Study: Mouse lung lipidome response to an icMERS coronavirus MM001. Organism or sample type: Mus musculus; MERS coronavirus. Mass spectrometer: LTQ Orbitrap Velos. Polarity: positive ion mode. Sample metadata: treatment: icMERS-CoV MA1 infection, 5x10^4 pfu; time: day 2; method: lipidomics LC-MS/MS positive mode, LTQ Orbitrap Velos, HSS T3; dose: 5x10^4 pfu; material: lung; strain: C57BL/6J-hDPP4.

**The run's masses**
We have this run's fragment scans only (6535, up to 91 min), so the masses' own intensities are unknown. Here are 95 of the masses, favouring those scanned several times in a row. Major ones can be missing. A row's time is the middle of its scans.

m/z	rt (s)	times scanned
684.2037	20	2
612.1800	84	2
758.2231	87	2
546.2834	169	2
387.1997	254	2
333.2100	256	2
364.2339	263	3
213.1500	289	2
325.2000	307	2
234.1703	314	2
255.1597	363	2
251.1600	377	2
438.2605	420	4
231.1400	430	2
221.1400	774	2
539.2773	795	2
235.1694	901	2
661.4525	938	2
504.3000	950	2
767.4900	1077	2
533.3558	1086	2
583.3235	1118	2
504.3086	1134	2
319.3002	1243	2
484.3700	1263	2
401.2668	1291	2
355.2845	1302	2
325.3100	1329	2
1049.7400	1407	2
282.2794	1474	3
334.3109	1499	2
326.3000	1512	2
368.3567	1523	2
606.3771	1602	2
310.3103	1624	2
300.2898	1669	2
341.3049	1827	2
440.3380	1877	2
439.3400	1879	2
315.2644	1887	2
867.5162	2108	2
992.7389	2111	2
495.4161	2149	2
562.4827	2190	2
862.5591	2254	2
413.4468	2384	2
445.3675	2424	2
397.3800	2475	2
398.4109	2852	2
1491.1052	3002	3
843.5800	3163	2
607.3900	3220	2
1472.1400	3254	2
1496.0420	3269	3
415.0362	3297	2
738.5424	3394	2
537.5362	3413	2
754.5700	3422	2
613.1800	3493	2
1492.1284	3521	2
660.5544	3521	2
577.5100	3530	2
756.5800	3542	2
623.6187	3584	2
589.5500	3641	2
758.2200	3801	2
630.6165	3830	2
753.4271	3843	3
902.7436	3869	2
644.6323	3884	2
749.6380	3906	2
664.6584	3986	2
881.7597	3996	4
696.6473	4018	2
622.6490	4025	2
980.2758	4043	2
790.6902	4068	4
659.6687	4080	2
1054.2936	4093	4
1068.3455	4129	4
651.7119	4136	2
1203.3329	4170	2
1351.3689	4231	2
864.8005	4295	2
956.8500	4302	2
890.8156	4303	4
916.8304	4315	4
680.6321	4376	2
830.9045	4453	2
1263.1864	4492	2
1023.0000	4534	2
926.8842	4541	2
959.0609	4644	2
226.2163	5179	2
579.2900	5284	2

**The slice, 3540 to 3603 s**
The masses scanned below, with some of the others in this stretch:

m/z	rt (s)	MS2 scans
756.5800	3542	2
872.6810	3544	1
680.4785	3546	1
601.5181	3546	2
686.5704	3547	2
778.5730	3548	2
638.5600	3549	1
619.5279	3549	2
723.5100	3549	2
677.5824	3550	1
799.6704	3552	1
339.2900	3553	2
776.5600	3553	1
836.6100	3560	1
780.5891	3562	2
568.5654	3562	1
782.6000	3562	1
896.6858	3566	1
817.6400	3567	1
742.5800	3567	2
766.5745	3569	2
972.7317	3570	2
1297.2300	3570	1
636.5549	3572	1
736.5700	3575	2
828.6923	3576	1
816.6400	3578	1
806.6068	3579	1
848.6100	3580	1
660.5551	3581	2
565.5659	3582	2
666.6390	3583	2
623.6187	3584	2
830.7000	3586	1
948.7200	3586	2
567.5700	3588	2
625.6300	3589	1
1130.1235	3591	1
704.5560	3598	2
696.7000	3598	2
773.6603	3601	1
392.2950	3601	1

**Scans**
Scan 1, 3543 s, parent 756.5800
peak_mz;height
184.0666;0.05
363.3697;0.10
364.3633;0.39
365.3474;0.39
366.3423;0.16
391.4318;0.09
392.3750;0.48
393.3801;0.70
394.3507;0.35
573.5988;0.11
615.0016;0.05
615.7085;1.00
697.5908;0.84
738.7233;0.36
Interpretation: Best ion formula, uncertain: C43H81NO7P+. What was isolated is the M+2 isotope of that ion.

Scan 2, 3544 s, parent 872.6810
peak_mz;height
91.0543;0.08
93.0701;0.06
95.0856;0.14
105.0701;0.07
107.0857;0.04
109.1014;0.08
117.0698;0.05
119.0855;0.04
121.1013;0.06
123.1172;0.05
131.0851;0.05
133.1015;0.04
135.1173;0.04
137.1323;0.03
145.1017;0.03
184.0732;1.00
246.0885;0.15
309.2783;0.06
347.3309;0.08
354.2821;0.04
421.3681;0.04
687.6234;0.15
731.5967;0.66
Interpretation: Low-mass fragments fit 123.1172 C9H15+, 121.1013 C9H13+, 109.1014 C8H13+, 105.0701 C8H9+, 95.0856 C7H11+, 93.0701 C7H9+, 91.0543 C7H7+. No formula scored well. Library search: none.

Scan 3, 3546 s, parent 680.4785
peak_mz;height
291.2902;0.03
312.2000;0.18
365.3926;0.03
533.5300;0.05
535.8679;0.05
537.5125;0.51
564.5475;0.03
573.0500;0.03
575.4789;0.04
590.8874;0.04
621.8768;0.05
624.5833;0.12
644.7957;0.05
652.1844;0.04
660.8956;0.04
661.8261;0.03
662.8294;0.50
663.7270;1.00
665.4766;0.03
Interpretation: Composition C42H67NO4P+; not identified further. Another ion of the same compound would help confirm this. Much of the strong signal is not assigned to this ion.

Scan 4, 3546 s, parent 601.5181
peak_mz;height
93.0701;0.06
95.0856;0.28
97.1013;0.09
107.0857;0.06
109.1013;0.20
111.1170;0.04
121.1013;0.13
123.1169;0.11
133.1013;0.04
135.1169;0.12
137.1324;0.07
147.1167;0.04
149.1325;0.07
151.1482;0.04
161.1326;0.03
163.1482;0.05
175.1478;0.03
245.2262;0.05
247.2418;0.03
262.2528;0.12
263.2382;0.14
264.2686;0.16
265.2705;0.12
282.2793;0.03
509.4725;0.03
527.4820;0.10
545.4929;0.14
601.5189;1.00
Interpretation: C39H69O4+; most likely C39H70O5 as [M+H-H2O]+. No structure assigned.
Peaks: m/z 93.0701 C7H9+; m/z 95.0856 C7H11+; m/z 97.1013 C7H13+; m/z 107.0857 C8H11+; m/z 109.1013 C8H13+; m/z 111.1170 C8H15+; m/z 121.1013 C9H13+; m/z 123.1169 C9H15+; m/z 133.1013 C10H13+; m/z 135.1169 C10H15+; m/z 137.1324 C10H17+; m/z 147.1167 C11H15+; m/z 149.1325 C11H17+; m/z 151.1482 C11H19+; m/z 161.1326 C12H17+; m/z 163.1482 C12H19+; m/z 175.1478 C13H19+; m/z 245.2262 C18H29+; m/z 247.2418 C18H31+; m/z 263.2382 C18H31O+; m/z 509.4725 C36H61O+ (loss of C3H8O3); m/z 527.4820 C36H63O2+ (loss of C3H6O2); m/z 545.4929 C36H65O3+ (loss of C3H4O); m/z 601.5189 precursor

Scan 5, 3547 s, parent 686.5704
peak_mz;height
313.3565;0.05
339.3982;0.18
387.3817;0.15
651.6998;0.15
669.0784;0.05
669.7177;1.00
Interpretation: Composition C43H76NO5+; not identified further. This scan alone may not settle the call. Much of the strong signal is not assigned to this ion.

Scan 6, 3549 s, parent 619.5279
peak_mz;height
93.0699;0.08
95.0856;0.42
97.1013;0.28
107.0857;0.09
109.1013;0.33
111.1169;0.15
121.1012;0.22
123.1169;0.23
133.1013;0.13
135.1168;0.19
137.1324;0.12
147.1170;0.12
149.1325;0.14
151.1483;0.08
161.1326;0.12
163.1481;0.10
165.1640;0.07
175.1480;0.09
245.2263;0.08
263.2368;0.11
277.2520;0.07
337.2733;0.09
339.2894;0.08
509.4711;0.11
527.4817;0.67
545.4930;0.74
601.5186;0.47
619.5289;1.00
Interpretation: C39H71O5+; most likely C39H70O5 as [M+H]+. No structure assigned.
Peaks: m/z 93.0699 C7H9+; m/z 95.0856 C7H11+; m/z 97.1013 C7H13+; m/z 107.0857 C8H11+; m/z 109.1013 C8H13+; m/z 111.1169 C8H15+; m/z 121.1012 C9H13+; m/z 123.1169 C9H15+; m/z 133.1013 C10H13+; m/z 135.1168 C10H15+; m/z 137.1324 C10H17+; m/z 147.1170 C11H15+; m/z 149.1325 C11H17+; m/z 151.1483 C11H19+; m/z 161.1326 C12H17+; m/z 163.1481 C12H19+; m/z 165.1640 C12H21+; m/z 175.1480 C13H19+; m/z 245.2263 C18H29+; m/z 263.2368 C18H31O+; m/z 277.2520 C19H33O+; m/z 337.2733 C21H37O3+; m/z 339.2894 C21H39O3+; m/z 509.4711 C36H61O+; m/z 527.4817 C36H63O2+ (loss of C3H8O3); m/z 545.4930 C36H65O3+ (loss of C3H6O2); m/z 601.5186 C39H69O4+ (loss of H2O); m/z 619.5289 precursor

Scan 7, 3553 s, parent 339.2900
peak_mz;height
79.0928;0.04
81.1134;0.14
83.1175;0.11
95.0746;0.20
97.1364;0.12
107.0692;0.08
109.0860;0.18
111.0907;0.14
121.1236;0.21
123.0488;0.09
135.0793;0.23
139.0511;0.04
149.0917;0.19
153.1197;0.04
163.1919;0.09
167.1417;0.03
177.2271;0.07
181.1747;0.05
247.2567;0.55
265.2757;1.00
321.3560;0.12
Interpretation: Composition C21H39O3+; not identified further. This scan alone may not settle the call.

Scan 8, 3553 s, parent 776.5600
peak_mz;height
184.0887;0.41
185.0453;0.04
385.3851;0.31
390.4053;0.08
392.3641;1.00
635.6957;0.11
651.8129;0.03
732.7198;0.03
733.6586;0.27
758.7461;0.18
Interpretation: Likely the lipid PE O-38:4 (C43H80NO7P, [M+Na]+). Another ion of the same compound would help confirm this.
Peaks: m/z 385.3851 C28H49+; m/z 390.4053 C25H53NNa+

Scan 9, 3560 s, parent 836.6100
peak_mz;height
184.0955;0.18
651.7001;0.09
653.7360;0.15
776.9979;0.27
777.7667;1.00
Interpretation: Best ion formula, uncertain: C48H85NO8P+. What was isolated is the M+2 isotope of that ion.

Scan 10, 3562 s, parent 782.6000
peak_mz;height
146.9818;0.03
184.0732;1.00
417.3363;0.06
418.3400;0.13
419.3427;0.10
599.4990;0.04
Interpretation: Best ion formula, uncertain: C45H85NO7P+.
Peaks: m/z 184.0732 C5H15NO4P+; m/z 417.3363 C27H45O3+; m/z 599.4990 C39H67O4+

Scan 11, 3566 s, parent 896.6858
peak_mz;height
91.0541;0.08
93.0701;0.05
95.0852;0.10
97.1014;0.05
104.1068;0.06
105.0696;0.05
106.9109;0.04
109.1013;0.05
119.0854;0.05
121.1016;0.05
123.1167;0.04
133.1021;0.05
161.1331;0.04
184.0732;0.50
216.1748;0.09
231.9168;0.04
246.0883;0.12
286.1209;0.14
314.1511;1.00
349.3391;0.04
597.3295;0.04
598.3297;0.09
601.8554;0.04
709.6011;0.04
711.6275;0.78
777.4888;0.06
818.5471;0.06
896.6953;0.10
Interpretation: Low-mass fragments fit 133.1021 C10H13+, 109.1013 C8H13+, 104.1068 C5H14NO+, 97.1014 C7H13+, 91.0541 C7H7+. No formula scored well. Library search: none.

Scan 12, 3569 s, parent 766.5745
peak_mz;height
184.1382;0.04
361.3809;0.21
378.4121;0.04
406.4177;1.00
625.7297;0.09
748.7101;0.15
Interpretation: Likely the lipid PC 36:3 (C44H82NO8P, [M+H-H2O]+).
Peaks: m/z 361.3809 C26H49+

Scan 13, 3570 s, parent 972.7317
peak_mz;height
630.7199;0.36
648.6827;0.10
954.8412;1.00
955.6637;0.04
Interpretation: Composition C54H102NO13+; not identified further. This scan alone may not settle the call. Much of the strong signal is not assigned to this ion.

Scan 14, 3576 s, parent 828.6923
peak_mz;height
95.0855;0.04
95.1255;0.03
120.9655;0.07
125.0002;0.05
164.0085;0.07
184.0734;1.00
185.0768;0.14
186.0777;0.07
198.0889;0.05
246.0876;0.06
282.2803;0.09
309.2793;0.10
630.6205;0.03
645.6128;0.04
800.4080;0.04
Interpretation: Best ion formula, uncertain: C47H95N3O6P+.
Peaks: m/z 125.0002 C2H6O4P+; m/z 184.0734 C5H15NO4P+; m/z 282.2803 C18H36NO+; m/z 309.2793 C20H37O2+

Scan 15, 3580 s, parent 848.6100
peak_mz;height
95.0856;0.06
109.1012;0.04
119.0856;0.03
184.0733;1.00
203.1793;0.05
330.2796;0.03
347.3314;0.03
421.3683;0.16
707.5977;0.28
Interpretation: Precursor loses C2H8NO4P to 707.5977. Low-mass fragments fit 95.0856 C7H11+. No formula scored well. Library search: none.

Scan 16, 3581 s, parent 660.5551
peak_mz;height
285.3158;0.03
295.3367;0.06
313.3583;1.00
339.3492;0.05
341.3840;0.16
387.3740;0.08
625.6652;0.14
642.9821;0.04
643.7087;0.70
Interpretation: Composition C41H74NO5+; not identified further. This scan alone may not settle the call. Much of the strong signal is not assigned to this ion.

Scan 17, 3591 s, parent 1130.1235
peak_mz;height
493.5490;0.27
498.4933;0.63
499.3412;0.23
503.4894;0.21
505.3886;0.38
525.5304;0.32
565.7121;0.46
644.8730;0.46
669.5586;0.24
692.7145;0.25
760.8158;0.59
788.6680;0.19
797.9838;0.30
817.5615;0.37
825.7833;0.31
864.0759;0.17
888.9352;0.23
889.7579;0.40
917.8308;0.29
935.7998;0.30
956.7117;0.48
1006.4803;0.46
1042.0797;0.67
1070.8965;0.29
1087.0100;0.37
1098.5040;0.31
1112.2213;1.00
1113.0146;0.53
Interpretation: Best ion formula, uncertain: C72H145N4O4+. Another ion of the same compound would help confirm this. Much of the strong signal is not assigned to this ion.

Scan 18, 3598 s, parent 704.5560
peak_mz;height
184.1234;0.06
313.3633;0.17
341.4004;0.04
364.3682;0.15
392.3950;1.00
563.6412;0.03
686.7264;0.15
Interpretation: Composition C39H79NO7P+; not identified further. This scan alone may not settle the call.

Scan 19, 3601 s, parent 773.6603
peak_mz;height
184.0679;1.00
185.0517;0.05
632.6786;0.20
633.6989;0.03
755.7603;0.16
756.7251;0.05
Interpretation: C44H89N2O8+; most likely C44H85NO8 as [M+NH4]+. No structure assigned.

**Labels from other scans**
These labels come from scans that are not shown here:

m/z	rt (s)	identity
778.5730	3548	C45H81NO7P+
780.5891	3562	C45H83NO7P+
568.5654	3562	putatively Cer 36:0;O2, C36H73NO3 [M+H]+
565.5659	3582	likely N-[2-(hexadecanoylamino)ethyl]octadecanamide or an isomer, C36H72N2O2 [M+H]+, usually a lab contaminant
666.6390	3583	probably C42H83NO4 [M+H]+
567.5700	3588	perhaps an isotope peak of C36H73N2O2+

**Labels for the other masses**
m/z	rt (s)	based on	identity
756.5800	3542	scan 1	perhaps an isotope peak of C43H81NO7P+
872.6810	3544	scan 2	unlabelled
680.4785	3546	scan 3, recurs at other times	probably C42H67NO4P+ (the spectrum may be mixed) (perhaps background, or a peak's tail)
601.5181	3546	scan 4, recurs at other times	probably C39H70O5 [M+H-H2O]+ (perhaps background, or a peak's tail)
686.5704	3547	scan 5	probably C43H76NO5+ (the spectrum may be mixed)
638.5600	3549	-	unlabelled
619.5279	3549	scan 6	probably C39H70O5 [M+H]+
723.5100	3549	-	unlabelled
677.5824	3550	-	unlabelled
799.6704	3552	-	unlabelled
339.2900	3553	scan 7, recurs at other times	probably C21H39O3+ (perhaps background, or a peak's tail)
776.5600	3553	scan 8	likely PE O-38:4, C43H80NO7P [M+Na]+
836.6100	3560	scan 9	perhaps an isotope peak of C48H85NO8P+
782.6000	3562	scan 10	tentatively C45H85NO7P+
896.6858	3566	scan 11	unlabelled
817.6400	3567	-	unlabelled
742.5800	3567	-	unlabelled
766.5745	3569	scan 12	likely PC 36:3, C44H82NO8P [M+H-H2O]+
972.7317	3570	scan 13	probably C54H102NO13+ (the spectrum may be mixed)
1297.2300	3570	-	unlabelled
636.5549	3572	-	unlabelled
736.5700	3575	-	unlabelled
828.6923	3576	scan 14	tentatively C47H95N3O6P+
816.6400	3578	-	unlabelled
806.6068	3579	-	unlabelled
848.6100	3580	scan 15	unlabelled
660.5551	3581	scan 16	probably C41H74NO5+ (the spectrum may be mixed)
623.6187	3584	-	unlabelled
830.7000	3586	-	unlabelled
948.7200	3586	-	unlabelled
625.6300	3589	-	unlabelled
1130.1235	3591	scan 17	tentatively C72H145N4O4+ (the spectrum may be mixed)
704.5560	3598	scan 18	probably C39H79NO7P+
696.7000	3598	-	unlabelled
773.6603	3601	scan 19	probably C44H85NO8 [M+NH4]+
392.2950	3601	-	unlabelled